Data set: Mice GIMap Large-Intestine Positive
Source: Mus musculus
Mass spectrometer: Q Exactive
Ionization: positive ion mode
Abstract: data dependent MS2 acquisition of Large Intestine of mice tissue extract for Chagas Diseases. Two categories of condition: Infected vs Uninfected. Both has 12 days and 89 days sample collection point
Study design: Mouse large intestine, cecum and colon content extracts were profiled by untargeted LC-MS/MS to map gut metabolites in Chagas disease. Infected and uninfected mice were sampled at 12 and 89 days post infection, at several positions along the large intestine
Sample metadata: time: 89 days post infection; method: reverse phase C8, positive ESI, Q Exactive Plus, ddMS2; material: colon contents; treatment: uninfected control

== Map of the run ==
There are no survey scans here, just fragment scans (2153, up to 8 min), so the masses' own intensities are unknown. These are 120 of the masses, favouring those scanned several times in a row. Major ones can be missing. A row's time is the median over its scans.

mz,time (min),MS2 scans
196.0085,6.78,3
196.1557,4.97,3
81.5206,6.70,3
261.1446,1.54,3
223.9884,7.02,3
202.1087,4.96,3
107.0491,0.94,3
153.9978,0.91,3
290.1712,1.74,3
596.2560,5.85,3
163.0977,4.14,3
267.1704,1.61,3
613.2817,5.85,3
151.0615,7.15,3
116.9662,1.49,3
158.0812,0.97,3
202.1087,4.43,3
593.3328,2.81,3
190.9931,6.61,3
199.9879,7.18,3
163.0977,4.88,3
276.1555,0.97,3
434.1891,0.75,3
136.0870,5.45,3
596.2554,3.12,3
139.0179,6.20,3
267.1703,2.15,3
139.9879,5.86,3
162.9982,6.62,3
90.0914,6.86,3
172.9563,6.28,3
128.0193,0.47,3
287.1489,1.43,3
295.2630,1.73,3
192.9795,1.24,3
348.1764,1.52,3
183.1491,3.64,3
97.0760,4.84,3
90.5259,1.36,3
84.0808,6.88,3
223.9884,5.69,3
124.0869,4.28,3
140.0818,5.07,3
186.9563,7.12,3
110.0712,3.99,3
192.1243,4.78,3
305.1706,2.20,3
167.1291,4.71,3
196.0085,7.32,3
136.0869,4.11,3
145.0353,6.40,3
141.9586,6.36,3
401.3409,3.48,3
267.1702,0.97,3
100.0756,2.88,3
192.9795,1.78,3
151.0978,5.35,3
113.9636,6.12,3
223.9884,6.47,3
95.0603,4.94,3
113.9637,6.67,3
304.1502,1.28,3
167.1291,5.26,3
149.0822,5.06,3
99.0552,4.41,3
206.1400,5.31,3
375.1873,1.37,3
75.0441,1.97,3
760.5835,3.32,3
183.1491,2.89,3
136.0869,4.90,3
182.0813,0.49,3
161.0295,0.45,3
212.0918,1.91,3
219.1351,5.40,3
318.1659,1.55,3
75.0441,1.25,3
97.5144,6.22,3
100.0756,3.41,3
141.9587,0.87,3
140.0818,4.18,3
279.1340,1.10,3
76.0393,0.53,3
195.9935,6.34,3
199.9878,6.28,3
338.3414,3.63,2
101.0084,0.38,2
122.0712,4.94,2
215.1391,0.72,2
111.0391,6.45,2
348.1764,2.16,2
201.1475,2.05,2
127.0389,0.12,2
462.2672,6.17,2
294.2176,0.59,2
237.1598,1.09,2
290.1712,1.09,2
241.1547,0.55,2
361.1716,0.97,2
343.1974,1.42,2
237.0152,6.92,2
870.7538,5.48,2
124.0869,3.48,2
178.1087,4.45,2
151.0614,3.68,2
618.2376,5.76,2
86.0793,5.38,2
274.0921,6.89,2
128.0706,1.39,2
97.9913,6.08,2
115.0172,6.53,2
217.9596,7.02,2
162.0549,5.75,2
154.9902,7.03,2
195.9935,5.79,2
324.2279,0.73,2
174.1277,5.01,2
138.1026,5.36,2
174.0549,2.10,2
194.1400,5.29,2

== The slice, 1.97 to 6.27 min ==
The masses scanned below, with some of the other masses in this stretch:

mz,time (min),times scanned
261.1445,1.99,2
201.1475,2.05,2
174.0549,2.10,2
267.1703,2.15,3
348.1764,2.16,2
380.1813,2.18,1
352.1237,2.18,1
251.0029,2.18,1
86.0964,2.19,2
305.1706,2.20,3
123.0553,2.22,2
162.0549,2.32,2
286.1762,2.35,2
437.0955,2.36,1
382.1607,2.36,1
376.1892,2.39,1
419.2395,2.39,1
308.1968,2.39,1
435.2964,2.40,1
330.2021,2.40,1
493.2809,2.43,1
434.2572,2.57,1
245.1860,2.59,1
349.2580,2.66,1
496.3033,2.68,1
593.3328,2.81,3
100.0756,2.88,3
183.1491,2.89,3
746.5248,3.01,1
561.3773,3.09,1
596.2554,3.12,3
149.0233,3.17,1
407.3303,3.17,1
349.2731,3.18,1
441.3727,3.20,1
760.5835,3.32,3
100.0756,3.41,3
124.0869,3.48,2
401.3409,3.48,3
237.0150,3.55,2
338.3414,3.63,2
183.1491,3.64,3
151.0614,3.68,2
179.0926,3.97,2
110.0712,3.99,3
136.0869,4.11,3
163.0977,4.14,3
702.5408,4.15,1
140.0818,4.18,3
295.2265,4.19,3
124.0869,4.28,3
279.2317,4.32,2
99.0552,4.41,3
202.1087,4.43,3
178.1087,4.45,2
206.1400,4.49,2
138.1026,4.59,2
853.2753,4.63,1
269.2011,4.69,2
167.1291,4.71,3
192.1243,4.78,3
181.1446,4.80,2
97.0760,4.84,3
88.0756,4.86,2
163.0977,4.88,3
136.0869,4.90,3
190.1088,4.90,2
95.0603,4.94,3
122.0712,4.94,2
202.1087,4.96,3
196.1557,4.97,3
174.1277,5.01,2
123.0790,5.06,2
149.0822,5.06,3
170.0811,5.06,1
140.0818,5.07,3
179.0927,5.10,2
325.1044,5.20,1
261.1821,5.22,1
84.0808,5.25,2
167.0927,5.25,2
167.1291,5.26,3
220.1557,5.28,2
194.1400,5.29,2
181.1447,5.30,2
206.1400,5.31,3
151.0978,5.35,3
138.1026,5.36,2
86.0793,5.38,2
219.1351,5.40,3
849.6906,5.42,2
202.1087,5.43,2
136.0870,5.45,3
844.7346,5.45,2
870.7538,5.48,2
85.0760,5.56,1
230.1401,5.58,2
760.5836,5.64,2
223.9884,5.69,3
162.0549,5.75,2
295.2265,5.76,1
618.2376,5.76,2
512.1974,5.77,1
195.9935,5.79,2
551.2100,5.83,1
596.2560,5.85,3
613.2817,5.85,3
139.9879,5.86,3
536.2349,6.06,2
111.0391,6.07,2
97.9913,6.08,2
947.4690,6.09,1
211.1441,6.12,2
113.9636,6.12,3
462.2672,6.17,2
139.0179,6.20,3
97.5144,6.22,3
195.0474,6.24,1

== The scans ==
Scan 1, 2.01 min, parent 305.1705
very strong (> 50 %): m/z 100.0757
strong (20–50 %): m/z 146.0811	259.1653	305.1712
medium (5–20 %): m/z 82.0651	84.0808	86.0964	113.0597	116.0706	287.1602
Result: C13H25N2O6+; most likely C13H24N2O6 as [M+H]+. No structure assigned. Confidence 0.98. Class: Carboxylic acids and derivatives.
Candidates for C13H24N2O6 [M+H]+, with the chance of each:
CCC(C)C(NC(=O)C(NC(C)C(=O)O)C(C)O)C(=O)O (in silico) 0.05
CCC(C)C(NC(=O)C(C)NC(C(=O)O)C(C)O)C(=O)O (in silico) 0.05
something else 0.90
Peak formulas, by exact mass:
82.0651 C5H8N+
84.0808 C5H10N+
86.0964 C5H12N+
100.0757 C5H10NO+
113.0597 C6H9O2+
116.0706 C5H10NO2+
146.0811 C6H12NO3+
259.1653 C12H23N2O4+ (CH2O2 lost)
287.1602 C13H23N2O5+ (H2O lost)
305.1712 precursor

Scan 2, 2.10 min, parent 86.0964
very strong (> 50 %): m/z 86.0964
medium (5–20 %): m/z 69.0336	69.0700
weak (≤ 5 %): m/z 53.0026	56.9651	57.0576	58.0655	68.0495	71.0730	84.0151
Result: Ion formula C5H12N+; adduct and structure open. May be an in-source fragment. Confidence 1.00.
Peak formulas, by exact mass:
58.0655 C3H8N+ (C2H4 lost)
69.0700 C5H9+ (NH3 lost)
86.0964 precursor

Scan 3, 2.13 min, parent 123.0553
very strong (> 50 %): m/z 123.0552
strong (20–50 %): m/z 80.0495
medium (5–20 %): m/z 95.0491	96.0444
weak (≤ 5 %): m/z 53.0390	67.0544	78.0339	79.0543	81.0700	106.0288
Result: Tentative: Nicotinamide (C6H6N2O, [M+H]+), c1cncc(C(N)=O)c1, or a close isomer. Ambiguous: Isonicotinamide (NC(=O)c1ccncc1) fits too. Belongs to Pyridines and derivatives.
Peak formulas, by exact mass:
53.0390 C4H5+ (C2H2N2O lost)
78.0339 C5H4N+ (CH3NO lost)
80.0495 C5H6N+ (HNCO lost)
96.0444 C5H6NO+ (HCN lost)
106.0288 C6H4NO+ (NH3 lost)
123.0552 precursor

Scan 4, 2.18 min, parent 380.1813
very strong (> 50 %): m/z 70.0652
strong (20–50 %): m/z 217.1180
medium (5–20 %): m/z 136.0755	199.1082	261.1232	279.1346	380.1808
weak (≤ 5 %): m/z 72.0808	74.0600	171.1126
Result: C18H26N3O6+; most likely C18H25N3O6 as [M+H]+. No structure assigned. Confidence 1.00.
Candidates for C18H25N3O6 [M+H]+, with the chance of each:
Tyr-Pro-Thr, CC(O)C(NC(=O)C1CCCN1C(=O)C(N)Cc1ccc(O)cc1)C(=O)O 0.49
Thr-Pro-Tyr, CC(O)C(N)C(=O)N1CCCC1C(=O)NC(Cc1ccc(O)cc1)C(=O)O 0.04
something else 0.47
Peak formulas, by exact mass:
70.0652 C4H8N+
72.0808 C4H10N+
74.0600 C3H8NO+
136.0755 C8H10NO+
199.1082 C9H15N2O3+
217.1180 C9H17N2O4+
261.1232 C14H17N2O3+
279.1346 C14H19N2O4+
380.1808 precursor

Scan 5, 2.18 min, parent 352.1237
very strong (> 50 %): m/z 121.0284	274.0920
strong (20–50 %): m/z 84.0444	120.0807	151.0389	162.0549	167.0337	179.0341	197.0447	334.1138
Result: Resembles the [M+H]+ spectrum of Aceneuramic acid (CC(=O)NC(C(O)CC(=O)C(=O)O)C(O)C(O)C(O)CO, m/z 310.1133); the precursor differs by +C2H2O. Formula C13H21NO10, [M+H]+. Suggests an acetyl group added. Treat the relationship as a lead only.
Peak formulas, by exact mass:
84.0444 C4H6NO+
121.0284 C7H5O2+
151.0389 C8H7O3+
162.0549 C9H8NO2+
167.0337 C8H7O4+
179.0341 C9H7O4+
274.0920 C11H16NO7+ (C2H6O3 lost)
334.1138 C13H20NO9+ (H2O lost)

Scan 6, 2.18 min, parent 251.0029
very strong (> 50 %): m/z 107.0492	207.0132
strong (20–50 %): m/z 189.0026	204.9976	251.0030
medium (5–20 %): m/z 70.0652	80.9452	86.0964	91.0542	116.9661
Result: Formula only (level 4): C7H6O10, [M+H]+.
Peak formulas, by exact mass:
189.0026 C6H5O7+ (CH2O3 lost)
204.9976 C6H5O8+ (CH2O2 lost)
207.0132 C6H7O8+ (CO2 lost)
251.0030 precursor

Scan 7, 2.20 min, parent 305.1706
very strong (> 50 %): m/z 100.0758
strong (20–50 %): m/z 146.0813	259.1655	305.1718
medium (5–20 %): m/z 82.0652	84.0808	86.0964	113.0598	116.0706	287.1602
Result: C13H25N2O6+; most likely C13H24N2O6 as [M+H]+. No structure assigned. Confidence 0.99. Class: Carboxylic acids and derivatives.
Candidates for C13H24N2O6 [M+H]+, with the chance of each:
CCC(C)C(NC(=O)C(NC(C)C(=O)O)C(C)O)C(=O)O (in silico) 0.05
CCC(C)C(NC(=O)C(C)NC(C(=O)O)C(C)O)C(=O)O (in silico) 0.05
something else 0.90
Peak formulas, by exact mass:
82.0652 C5H8N+
84.0808 C5H10N+
86.0964 C5H12N+
100.0758 C5H10NO+
113.0598 C6H9O2+
116.0706 C5H10NO2+
146.0813 C6H12NO3+
259.1655 C12H23N2O4+ (CH2O2 lost)
287.1602 C13H23N2O5+ (H2O lost)
305.1718 precursor

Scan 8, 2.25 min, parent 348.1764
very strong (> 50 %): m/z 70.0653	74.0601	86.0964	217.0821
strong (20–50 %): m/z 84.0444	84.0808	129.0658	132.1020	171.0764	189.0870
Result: Tentatively Thr-Asp-Ile, CCC(C)C(NC(=O)C(CC(=O)O)NC(=O)C(N)C(C)O)C(=O)O or a related isomer (C14H25N3O7, [M+H]+). Confidence 0.52. Class: Polypeptides.
Candidates for C14H25N3O7 [M+H]+, with the chance of each:
Thr-Asp-Ile, CCC(C)C(NC(=O)C(CC(=O)O)NC(=O)C(N)C(C)O)C(=O)O 0.29
Thr-Asp-Leu, CC(C)CC(NC(=O)C(CC(=O)O)NC(=O)C(N)C(C)O)C(=O)O 0.10
something else 0.61
Peak formulas, by exact mass:
70.0653 C4H8N+
74.0601 C3H8NO+
84.0444 C4H6NO+
84.0808 C5H10N+
86.0964 C5H12N+
129.0658 C5H9N2O2+
132.1020 C6H14NO2+
171.0764 C7H11N2O3+
189.0870 C7H13N2O4+
217.0821 C8H13N2O5+

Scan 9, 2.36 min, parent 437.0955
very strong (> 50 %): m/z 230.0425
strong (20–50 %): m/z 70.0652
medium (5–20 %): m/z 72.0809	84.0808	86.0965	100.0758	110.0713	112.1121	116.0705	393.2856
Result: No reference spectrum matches. Tentative formulas, best first: C15H22N2O11P+ 0.62. The first would be C15H21N2O11P as [M+H]+. Under C15H22N2O11P+: assigned ions: 230.0425 C5H13NO7P+, 116.0705 C5H10NO2+, 112.1121 C7H14N+, 100.0758 C5H10NO+, 86.0965 C5H12N+, 84.0808 C5H10N+, 72.0809 C4H10N+, 70.0652 C4H8N+.

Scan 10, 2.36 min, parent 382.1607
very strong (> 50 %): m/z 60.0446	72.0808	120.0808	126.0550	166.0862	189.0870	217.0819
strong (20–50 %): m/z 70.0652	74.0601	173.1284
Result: C17H24N3O7+; most likely C17H23N3O7 as [M+H]+. No structure assigned. Confidence 0.99.
Candidates for C17H23N3O7 [M+H]+, with the chance of each:
Thr-Asp-Phe, CC(O)C(N)C(=O)NC(CC(=O)O)C(=O)NC(Cc1ccccc1)C(=O)O 0.11
Asp-Thr-Phe, CC(O)C(NC(=O)C(N)CC(=O)O)C(=O)NC(Cc1ccccc1)C(=O)O 0.07
Glu-Ser-Phe, NC(CCC(=O)O)C(=O)NC(CO)C(=O)NC(Cc1ccccc1)C(=O)O 0.03
something else 0.79
Peak formulas, by exact mass:
60.0446 C2H6NO+
70.0652 C4H8N+
72.0808 C4H10N+
74.0601 C3H8NO+
120.0808 C8H10N+
126.0550 C6H8NO2+
166.0862 C9H12NO2+
173.1284 C8H17N2O2+
189.0870 C7H13N2O4+
217.0819 C8H13N2O5+

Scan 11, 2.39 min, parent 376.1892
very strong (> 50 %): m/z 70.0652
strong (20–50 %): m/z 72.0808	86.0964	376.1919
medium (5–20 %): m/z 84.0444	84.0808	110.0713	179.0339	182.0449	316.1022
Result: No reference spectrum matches. Formula: undetermined. By mass alone: 110.0713 C5H8N3+, 86.0964 C5H12N+, 84.0808 C5H10N+, 84.0444 C4H6NO+, 72.0808 C4H10N+, 70.0652 C4H8N+.

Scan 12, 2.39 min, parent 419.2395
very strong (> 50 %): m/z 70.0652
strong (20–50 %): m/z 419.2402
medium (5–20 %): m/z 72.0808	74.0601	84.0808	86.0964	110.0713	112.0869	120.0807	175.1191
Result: C20H31N6O4+; most likely C20H30N6O4 as [M+H]+. No structure assigned. Confidence 0.88.
Candidates for C20H30N6O4 [M+H]+, with the chance of each:
Pro-Arg-Phe, NC(N)=NCCCC(NC(=O)C1CCCN1)C(=O)NC(Cc1ccccc1)C(=O)O 0.19
something else 0.81
Peak formulas, by exact mass:
70.0652 C4H8N+
72.0808 C4H10N+
74.0601 C3H8NO+
84.0808 C5H10N+
86.0964 C5H12N+
110.0713 C5H8N3+
112.0869 C5H10N3+
120.0807 C8H10N+
175.1191 C6H15N4O2+
419.2402 precursor

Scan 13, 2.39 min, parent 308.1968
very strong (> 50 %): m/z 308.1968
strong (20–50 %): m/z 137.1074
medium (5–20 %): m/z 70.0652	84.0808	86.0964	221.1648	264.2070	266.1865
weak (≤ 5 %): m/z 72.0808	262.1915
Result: Best ion formula, uncertain: C16H26N3O3+. A better scan would help confirm this. Confidence 0.70.
Peak formulas, by exact mass:
70.0652 C4H8N+
72.0808 C4H10N+
84.0808 C5H10N+
86.0964 C5H12N+
137.1074 C8H13N2+
221.1648 C13H21N2O+ (C3H5NO2 lost)
262.1915 C15H24N3O+ (CH2O2 lost)
264.2070 C15H26N3O+ (CO2 lost)
266.1865 C14H24N3O2+ (C2H2O lost)
308.1968 precursor

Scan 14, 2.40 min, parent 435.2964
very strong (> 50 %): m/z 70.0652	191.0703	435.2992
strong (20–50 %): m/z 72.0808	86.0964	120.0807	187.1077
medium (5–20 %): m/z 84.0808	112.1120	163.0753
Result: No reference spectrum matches. Tentative formulas, best first: C23H39N4O4+ 0.65. The first would be C23H38N4O4 as [M+H]+. Under C23H39N4O4+: assigned product ions: 191.0703 C11H11O3+, 187.1077 C8H15N2O3+, 163.0753 C10H11O2+, 120.0807 C8H10N+, 112.1120 C7H14N+, 86.0964 C5H12N+, 84.0808 C5H10N+, 72.0808 C4H10N+, 70.0652 C4H8N+.

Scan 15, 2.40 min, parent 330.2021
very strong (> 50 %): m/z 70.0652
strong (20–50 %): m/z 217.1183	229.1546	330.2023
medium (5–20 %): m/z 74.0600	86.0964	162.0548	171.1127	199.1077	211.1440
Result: C15H28N3O5+; most likely C15H27N3O5 as [M+H]+. No structure assigned. Confidence 0.96. Class: Carboxylic acids and derivatives.
Candidates for C15H27N3O5 [M+H]+, with the chance of each:
Thr-Ile-Pro, CCC(C)C(NC(=O)C(N)C(C)O)C(=O)N1CCCC1C(=O)O 0.18
Thr-Pro-Ile, CCC(C)C(NC(=O)C1CCCN1C(=O)C(N)C(C)O)C(=O)O 0.04
something else 0.78
Peak formulas, by exact mass:
70.0652 C4H8N+
74.0600 C3H8NO+
86.0964 C5H12N+
162.0548 C9H8NO2+
171.1127 C8H15N2O2+
199.1077 C9H15N2O3+
211.1440 C11H19N2O2+
217.1183 C9H17N2O4+
229.1546 C11H21N2O3+
330.2023 precursor

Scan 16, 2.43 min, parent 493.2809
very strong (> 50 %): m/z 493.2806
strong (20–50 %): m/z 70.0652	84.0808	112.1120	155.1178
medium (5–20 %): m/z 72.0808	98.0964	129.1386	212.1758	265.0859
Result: Tentatively O=C1CC2NCCCNCCCCN(CCCN1)C(=O)C1c3c(cccc32)OC1c1ccc(O)cc1 or a related isomer (C28H36N4O4, [M+H]+). Confidence 0.52.
Peak formulas, by exact mass:
70.0652 C4H8N+
72.0808 C4H10N+
84.0808 C5H10N+
98.0964 C6H12N+
112.1120 C7H14N+
129.1386 C7H17N2+
155.1178 C8H15N2O+
212.1758 C11H22N3O+
265.0859 C17H13O3+
493.2806 precursor

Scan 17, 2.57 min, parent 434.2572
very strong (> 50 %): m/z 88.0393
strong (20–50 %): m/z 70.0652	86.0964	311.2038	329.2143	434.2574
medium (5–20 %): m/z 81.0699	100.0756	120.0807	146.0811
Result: C21H40NO6S+; most likely C21H39NO6S as [M+H]+. No structure assigned. A better scan would help confirm this. Confidence 0.85.
Peak formulas, by exact mass:
70.0652 C4H8N+
81.0699 C6H9+
86.0964 C5H12N+
88.0393 C3H6NO2+
100.0756 C5H10NO+
120.0807 C8H10N+
146.0811 C6H12NO3+
311.2038 C18H31O2S+
329.2143 C18H33O3S+
434.2574 precursor

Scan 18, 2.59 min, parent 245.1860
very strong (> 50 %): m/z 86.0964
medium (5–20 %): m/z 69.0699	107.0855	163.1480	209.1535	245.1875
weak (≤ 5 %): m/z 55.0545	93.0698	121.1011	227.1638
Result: Tentatively H-Leu-Ile-OH, CCC(C)C(NC(=O)C(N)CC(C)C)C(=O)O or a related isomer (C12H24N2O3, [M+H]+). Confidence 0.56. Class: Carboxylic acids and derivatives.
Peak formulas, by exact mass:
55.0545 C4H7+
69.0699 C5H9+
86.0964 C5H12N+
93.0698 C7H9+
107.0855 C8H11+
121.1011 C9H13+
245.1875 precursor

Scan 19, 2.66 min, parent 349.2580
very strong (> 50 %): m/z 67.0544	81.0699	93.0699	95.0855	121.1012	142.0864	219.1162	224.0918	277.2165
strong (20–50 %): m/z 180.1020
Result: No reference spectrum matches. Formula: undetermined. By mass alone: 142.0864 C7H12NO2+, 121.1012 C9H13+, 95.0855 C7H11+, 93.0699 C7H9+, 81.0699 C6H9+, 67.0544 C5H7+.

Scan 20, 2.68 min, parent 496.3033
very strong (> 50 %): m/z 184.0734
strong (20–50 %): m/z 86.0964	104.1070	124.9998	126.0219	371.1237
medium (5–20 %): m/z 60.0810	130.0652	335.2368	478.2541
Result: C23H47NO8P+; most likely C23H46NO8P as [M+H]+. No structure assigned. Confidence 0.90. Class: Glycerophospholipids.
Peak formulas, by exact mass:
60.0810 C3H10N+
86.0964 C5H12N+
104.1070 C5H14NO+
124.9998 C2H6O4P+
130.0652 C9H8N+
184.0734 C5H15NO4P+

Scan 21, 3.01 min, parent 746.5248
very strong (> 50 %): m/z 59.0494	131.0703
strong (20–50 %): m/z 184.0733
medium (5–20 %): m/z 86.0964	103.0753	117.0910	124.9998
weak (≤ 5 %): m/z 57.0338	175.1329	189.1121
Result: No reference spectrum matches. Tentative formulas, best first: C40H78NO7P2+ 0.66. The first would be C40H77NO7P2 as [M+H]+. Under C40H78NO7P2+: peaks explained: 189.1121 C9H17O4+, 184.0733 C5H15NO4P+, 131.0703 C6H11O3+, 124.9998 C2H6O4P+, 117.0910 C6H13O2+, 103.0753 C5H11O2+, 86.0964 C5H12N+, 59.0494 C3H7O+.

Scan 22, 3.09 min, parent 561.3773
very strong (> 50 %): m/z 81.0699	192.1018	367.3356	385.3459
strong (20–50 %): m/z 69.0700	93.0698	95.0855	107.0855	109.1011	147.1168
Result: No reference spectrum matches. Formula: undetermined. Losses from the precursor: C6H8O6 to 385.3459. By mass alone: 147.1168 C11H15+, 109.1011 C8H13+, 107.0855 C8H11+, 95.0855 C7H11+, 93.0698 C7H9+, 81.0699 C6H9+, 69.0700 C5H9+.

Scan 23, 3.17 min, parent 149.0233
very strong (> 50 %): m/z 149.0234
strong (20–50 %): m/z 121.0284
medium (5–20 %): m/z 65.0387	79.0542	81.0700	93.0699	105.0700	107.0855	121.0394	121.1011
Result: Ion formula C8H5O3+; adduct and structure open.

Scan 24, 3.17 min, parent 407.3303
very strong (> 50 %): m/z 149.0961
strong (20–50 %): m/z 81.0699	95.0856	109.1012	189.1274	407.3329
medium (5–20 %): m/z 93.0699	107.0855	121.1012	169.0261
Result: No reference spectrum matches. Tentative formulas, best first: C29H43O+ 0.77. Under C29H43O+: fragment formulas: 189.1274 C13H17O+, 149.0961 C10H13O+, 121.1012 C9H13+, 109.1012 C8H13+, 107.0855 C8H11+, 95.0856 C7H11+, 93.0699 C7H9+, 81.0699 C6H9+.

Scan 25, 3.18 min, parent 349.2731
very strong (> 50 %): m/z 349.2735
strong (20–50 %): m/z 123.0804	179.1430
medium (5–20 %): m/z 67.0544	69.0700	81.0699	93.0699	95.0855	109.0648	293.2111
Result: Tentatively 12,15-Epoxy-13,14-dimethyleicosa-10,12,14-trienoic acid, CCCCCc1oc(C=CCCCCCCCCC(=O)O)c(C)c1C or a related isomer (C22H36O3, [M+H]+). Confidence 0.54. Class: Fatty Acyls.
Peak formulas, by exact mass:
67.0544 C5H7+
69.0700 C5H9+
81.0699 C6H9+
93.0699 C7H9+
95.0855 C7H11+
109.0648 C7H9O+
123.0804 C8H11O+
179.1430 C12H19O+
293.2111 C18H29O3+ (C4H8 lost)
349.2735 precursor

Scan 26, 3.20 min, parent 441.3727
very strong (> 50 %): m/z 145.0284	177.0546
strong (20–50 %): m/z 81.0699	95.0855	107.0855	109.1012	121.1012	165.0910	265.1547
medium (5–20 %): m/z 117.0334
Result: C30H49O2+; most likely C30H48O2 as [M+H]+. No structure assigned. Confidence 0.76. Class: Prenol lipids.
Candidates for C30H48O2 [M+H]+, with the chance of each:
allobetulone, CC1(C)CCC23CCC4(C)C(CCC5C6(C)CCC(=O)C(C)(C)C6CCC54C)C2C1OC3 0.08
Canophyllal, CC1C(=O)CCC2C1(C)CCC1C2(C)CCC2(C)C3CC(C)(C)CCC3(C=O)CCC12C 0.06
something else 0.86
Peak formulas, by exact mass:
81.0699 C6H9+
95.0855 C7H11+
107.0855 C8H11+
109.1012 C8H13+
117.0334 C8H5O+
121.1012 C9H13+
145.0284 C9H5O2+
165.0910 C10H13O2+

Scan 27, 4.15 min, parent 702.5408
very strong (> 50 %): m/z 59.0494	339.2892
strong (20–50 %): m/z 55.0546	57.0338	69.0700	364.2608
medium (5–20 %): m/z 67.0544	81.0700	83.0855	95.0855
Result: Probably PE O-34:2, C39H76NO7P, as [M+H]+. Confidence 0.89.
Peak formulas, by exact mass:
55.0546 C4H7+
57.0338 C3H5O+
59.0494 C3H7O+
67.0544 C5H7+
69.0700 C5H9+
81.0700 C6H9+
83.0855 C6H11+
95.0855 C7H11+
339.2892 C21H39O3+
364.2608 C18H39NO4P+

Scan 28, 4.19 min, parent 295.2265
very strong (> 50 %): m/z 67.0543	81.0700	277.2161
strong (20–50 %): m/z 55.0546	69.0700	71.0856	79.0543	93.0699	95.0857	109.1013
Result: A weak lead: FA 18:3;O, C18H30O3, [M+H]+. Confidence 0.55.
Peak formulas, by exact mass:
55.0546 C4H7+
67.0543 C5H7+
69.0700 C5H9+
71.0856 C5H11+
79.0543 C6H7+
81.0700 C6H9+
93.0699 C7H9+
95.0857 C7H11+
109.1013 C8H13+
277.2161 C18H29O2+ (H2O lost)

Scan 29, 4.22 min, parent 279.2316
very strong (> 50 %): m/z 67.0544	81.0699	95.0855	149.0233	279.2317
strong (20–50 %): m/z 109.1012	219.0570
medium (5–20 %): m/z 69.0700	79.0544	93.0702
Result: A weak lead: FA 18:2;O, C18H32O3, [M+H-H2O]+. Confidence 0.55.
Peak formulas, by exact mass:
67.0544 C5H7+
69.0700 C5H9+
79.0544 C6H7+
81.0699 C6H9+
93.0702 C7H9+
95.0855 C7H11+
109.1012 C8H13+
279.2317 precursor

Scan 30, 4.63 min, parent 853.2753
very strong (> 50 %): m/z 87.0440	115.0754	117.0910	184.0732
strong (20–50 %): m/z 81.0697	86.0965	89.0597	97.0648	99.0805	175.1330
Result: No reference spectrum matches. Formula: undetermined. By mass alone: 117.0910 C6H13O2+, 115.0754 C6H11O2+, 99.0805 C6H11O+, 97.0648 C6H9O+, 89.0597 C4H9O2+, 87.0440 C4H7O2+, 86.0965 C5H12N+, 81.0697 C6H9+.

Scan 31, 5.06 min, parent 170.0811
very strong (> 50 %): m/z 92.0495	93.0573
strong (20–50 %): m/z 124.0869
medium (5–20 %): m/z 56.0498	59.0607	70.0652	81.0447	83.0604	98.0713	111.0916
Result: Best ion formula, uncertain: C8H12NO3+. Confidence 0.54.
Peak formulas, by exact mass:
56.0498 C3H6N+
70.0652 C4H8N+
92.0495 C6H6N+ (C2H6O3 lost)
93.0573 C6H7N+•

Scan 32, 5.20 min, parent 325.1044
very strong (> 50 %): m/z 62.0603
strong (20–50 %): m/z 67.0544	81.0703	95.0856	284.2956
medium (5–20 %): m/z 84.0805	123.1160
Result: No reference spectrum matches. Formula: undetermined. By mass alone: 95.0856 C7H11+, 84.0805 C5H10N+, 81.0703 C6H9+, 67.0544 C5H7+, 62.0603 C2H8NO+.

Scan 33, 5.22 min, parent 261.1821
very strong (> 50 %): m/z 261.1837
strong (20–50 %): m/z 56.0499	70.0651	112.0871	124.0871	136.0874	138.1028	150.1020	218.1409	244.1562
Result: C13H21N6+; most likely C13H20N6 as [M+H]+. No structure assigned. Confidence 0.80.
Peak formulas, by exact mass:
56.0499 C3H6N+
70.0651 C4H8N+
112.0871 C5H10N3+
124.0871 C6H10N3+
136.0874 C7H10N3+
138.1028 C7H12N3+
150.1020 C8H12N3+
218.1409 C11H16N5+ (C2H5N lost)
244.1562 C13H18N5+ (NH3 lost)
261.1837 precursor

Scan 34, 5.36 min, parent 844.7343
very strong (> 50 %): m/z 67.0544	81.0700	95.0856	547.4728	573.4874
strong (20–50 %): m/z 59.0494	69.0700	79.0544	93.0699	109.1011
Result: Best ion formula, uncertain: C53H98NO6+.
Peak formulas, by exact mass:
59.0494 C3H7O+
67.0544 C5H7+
69.0700 C5H9+
79.0544 C6H7+
81.0700 C6H9+
93.0699 C7H9+
95.0856 C7H11+
109.1011 C8H13+
547.4728 C35H63O4+
573.4874 C37H65O4+

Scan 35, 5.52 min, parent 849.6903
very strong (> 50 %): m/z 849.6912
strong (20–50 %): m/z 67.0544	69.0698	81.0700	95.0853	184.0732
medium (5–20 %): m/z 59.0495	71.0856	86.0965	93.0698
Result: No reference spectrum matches. Formula: undetermined. By mass alone: 95.0853 C7H11+, 93.0698 C7H9+, 86.0965 C5H12N+, 81.0700 C6H9+, 71.0856 C5H11+, 69.0698 C5H9+, 67.0544 C5H7+, 59.0495 C3H7O+.

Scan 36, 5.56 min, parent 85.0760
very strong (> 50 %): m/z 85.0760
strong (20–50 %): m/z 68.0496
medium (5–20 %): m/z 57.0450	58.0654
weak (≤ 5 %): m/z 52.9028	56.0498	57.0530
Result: Ion formula C4H9N2+; adduct and structure open. A better scan would help confirm this. Confidence 0.98.
Peak formulas, by exact mass:
56.0498 C3H6N+ (CH3N lost)
57.0450 C2H5N2+ (C2H4 lost)
58.0654 C3H8N+ (HCN lost)
68.0496 C4H6N+ (NH3 lost)
85.0760 precursor

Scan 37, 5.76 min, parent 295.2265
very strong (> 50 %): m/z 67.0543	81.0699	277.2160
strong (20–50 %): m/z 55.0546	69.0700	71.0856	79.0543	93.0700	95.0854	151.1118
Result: A weak lead: FA 18:3;O, C18H30O3, [M+H]+. Confidence 0.55.
Peak formulas, by exact mass:
55.0546 C4H7+
67.0543 C5H7+
69.0700 C5H9+
71.0856 C5H11+
79.0543 C6H7+
81.0699 C6H9+
93.0700 C7H9+
95.0854 C7H11+
151.1118 C10H15O+
277.2160 C18H29O2+ (H2O lost)

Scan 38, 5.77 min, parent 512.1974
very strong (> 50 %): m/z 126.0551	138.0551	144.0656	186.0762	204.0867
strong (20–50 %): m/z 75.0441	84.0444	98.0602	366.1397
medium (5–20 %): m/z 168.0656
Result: C20H34NO14+; most likely C20H35NO15 as [M+H-H2O]+. No structure assigned. Confidence 0.94. Class: Organooxygen compounds.
Candidates for C20H35NO15 [M+H-H2O]+, with the chance of each:
Glycan Le-X Trisaccharide, CC(=O)NC1C(O)OC(CO)C(OC2OC(CO)C(O)C(O)C2O)C1OC1OC(C)C(O)C(O)C1O 0.12
globo-H, CC(=O)NC1C(O)OC(CO)C(O)C1OC1OC(CO)C(O)C(O)C1OC1OC(C)C(O)C(O)C1O 0.06
Glycan Le-A Trisaccharide, CC(=O)NC1C(O)OC(CO)C(OC2OC(C)C(O)C(O)C2O)C1OC1OC(CO)C(O)C(O)C1O 0.03
Glycan A-Trisaccharide, CC(=O)NC1C(OC2C(O)C(CO)OC(O)C2OC2OC(C)C(O)C(O)C2O)OC(CO)C(O)C1O 0.03
something else 0.76
Peak formulas, by exact mass:
75.0441 C3H7O2+
84.0444 C4H6NO+
98.0602 C5H8NO+
126.0551 C6H8NO2+
138.0551 C7H8NO2+
144.0656 C6H10NO3+
168.0656 C8H10NO3+
186.0762 C8H12NO4+
204.0867 C8H14NO5+
366.1397 C14H24NO10+

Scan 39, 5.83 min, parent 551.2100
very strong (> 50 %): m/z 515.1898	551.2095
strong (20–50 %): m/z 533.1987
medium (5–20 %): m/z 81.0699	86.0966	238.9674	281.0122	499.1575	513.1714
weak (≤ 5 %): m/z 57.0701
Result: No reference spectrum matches. Tentative formulas, best first: C25H36NaO12+ 0.87. The first would be C25H36O12 as [M+Na]+. Under C25H36NaO12+: fragments: 533.1987 C25H34NaO11+, 281.0122 C6H10NaO11+, 81.0699 C6H9+, 57.0701 C4H9+. Losses from the precursor: H2O to 533.1987, 2 H2O to 515.1898.

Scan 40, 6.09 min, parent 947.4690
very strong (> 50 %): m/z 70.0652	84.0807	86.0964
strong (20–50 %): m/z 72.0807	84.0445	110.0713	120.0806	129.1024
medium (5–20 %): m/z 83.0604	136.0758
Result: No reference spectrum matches. Formula: undetermined. By mass alone: 136.0758 C8H10NO+, 129.1024 C6H13N2O+, 120.0806 C8H10N+, 110.0713 C5H8N3+, 86.0964 C5H12N+, 84.0807 C5H10N+, 84.0445 C4H6NO+, 83.0604 C4H7N2+, 72.0807 C4H10N+, 70.0652 C4H8N+.

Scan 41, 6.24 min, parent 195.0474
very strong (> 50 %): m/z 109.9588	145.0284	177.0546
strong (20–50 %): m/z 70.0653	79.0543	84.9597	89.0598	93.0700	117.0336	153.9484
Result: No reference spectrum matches. Formula: undetermined. By mass alone: 93.0700 C7H9+, 79.0543 C6H7+.

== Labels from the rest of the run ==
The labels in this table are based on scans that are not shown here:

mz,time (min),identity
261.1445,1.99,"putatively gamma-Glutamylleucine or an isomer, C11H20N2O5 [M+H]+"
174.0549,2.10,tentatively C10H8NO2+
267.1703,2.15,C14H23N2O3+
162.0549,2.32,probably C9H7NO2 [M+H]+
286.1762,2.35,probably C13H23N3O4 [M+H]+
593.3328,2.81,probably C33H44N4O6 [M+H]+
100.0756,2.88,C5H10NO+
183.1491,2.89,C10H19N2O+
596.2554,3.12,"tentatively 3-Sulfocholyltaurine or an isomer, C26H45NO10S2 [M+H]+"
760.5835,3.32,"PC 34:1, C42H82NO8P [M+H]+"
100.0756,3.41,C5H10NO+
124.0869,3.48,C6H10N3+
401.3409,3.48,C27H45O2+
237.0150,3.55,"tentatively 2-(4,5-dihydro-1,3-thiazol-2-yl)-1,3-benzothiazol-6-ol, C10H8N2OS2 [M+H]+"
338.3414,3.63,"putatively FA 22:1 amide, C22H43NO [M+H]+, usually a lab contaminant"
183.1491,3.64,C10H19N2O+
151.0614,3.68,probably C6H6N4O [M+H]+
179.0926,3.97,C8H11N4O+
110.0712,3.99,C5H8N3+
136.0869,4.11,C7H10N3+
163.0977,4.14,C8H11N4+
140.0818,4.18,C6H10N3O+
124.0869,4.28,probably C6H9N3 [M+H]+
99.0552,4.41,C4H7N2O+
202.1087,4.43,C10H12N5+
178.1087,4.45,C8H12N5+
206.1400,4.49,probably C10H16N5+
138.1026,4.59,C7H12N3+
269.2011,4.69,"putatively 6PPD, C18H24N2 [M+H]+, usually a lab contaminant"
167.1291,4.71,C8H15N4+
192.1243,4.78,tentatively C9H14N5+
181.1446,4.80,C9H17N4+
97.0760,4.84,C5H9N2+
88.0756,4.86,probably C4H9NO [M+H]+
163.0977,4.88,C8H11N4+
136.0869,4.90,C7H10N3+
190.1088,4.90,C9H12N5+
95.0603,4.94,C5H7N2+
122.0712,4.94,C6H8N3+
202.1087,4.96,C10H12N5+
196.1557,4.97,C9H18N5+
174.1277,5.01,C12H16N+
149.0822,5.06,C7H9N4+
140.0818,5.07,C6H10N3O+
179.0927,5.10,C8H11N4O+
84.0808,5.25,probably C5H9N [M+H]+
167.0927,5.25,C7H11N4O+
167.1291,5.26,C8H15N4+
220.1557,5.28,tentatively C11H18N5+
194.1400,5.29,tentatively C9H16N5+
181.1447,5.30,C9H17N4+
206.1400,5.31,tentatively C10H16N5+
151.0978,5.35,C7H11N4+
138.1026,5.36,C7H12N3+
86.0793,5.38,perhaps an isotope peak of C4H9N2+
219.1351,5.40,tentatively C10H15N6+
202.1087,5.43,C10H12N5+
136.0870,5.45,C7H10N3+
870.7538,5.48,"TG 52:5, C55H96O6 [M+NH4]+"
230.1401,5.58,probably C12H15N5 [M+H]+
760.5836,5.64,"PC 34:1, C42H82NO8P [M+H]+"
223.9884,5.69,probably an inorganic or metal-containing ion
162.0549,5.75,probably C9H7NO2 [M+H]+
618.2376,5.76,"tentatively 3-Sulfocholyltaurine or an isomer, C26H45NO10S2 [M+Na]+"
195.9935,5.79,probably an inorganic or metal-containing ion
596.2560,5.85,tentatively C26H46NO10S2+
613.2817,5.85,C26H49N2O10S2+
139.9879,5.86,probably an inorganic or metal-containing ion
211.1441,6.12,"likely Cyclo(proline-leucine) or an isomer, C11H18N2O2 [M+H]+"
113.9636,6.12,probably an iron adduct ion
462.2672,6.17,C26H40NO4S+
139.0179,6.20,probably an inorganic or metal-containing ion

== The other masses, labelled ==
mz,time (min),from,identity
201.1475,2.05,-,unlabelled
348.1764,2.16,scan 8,"tentatively Thr-Asp-Ile or an isomer, C14H25N3O7 [M+H]+"
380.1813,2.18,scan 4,probably C18H25N3O6 [M+H]+
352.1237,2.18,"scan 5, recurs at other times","probably C13H21NO10 [M+H]+ (perhaps background, or a peak's tail)"
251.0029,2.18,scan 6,probably C7H6O10 [M+H]+
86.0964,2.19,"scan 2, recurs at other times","C5H12N+ (perhaps background, or a peak's tail)"
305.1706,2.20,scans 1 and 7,probably C13H24N2O6 [M+H]+
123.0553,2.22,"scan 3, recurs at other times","tentatively Nicotinamide or an isomer, C6H6N2O [M+H]+ (perhaps background, or a peak's tail)"
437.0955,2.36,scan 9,unlabelled
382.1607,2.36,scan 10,probably C17H23N3O7 [M+H]+
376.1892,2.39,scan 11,unlabelled
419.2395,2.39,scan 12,probably C20H30N6O4 [M+H]+
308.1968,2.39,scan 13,tentatively C16H26N3O3+
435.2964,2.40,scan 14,unlabelled
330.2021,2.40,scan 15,probably C15H27N3O5 [M+H]+
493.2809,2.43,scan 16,"tentatively O=C1CC2NCCCNCCCCN(CCCN1)C(=O)C1c3c(cccc32)OC1c1ccc(O)cc1 or an isomer, C28H36N4O4 [M+H]+"
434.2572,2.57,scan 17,probably C21H39NO6S [M+H]+
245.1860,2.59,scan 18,"tentatively H-Leu-Ile-OH or an isomer, C12H24N2O3 [M+H]+"
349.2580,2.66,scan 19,unlabelled
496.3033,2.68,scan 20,probably C23H46NO8P [M+H]+
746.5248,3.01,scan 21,unlabelled
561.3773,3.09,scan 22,unlabelled
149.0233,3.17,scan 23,probably C8H5O3+
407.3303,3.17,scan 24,unlabelled
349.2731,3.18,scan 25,"tentatively 12,15-Epoxy-13,14-dimethyleicosa-10,12,14-trienoic acid or an isomer, C22H36O3 [M+H]+"
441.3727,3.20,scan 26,probably C30H48O2 [M+H]+
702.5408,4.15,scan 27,"likely PE O-34:2, C39H76NO7P [M+H]+"
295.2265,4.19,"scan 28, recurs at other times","tentatively FA 18:3;O, C18H30O3 [M+H]+ (perhaps background, or a peak's tail)"
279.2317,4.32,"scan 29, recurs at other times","tentatively FA 18:2;O, C18H32O3 [M+H-H2O]+ (perhaps background, or a peak's tail)"
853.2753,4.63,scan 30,unlabelled
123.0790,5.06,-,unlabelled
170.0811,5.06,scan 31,tentatively C8H12NO3+
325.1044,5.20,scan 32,unlabelled
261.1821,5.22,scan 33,probably C13H20N6 [M+H]+
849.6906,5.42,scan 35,unlabelled
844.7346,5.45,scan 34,tentatively C53H98NO6+
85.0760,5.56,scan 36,probably C4H9N2+
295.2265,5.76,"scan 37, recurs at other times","tentatively FA 18:3;O, C18H30O3 [M+H]+ (perhaps background, or a peak's tail)"
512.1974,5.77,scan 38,probably C20H35NO15 [M+H-H2O]+
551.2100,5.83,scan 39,unlabelled
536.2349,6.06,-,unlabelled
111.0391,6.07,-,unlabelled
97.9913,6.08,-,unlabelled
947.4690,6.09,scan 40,unlabelled
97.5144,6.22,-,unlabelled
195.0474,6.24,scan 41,unlabelled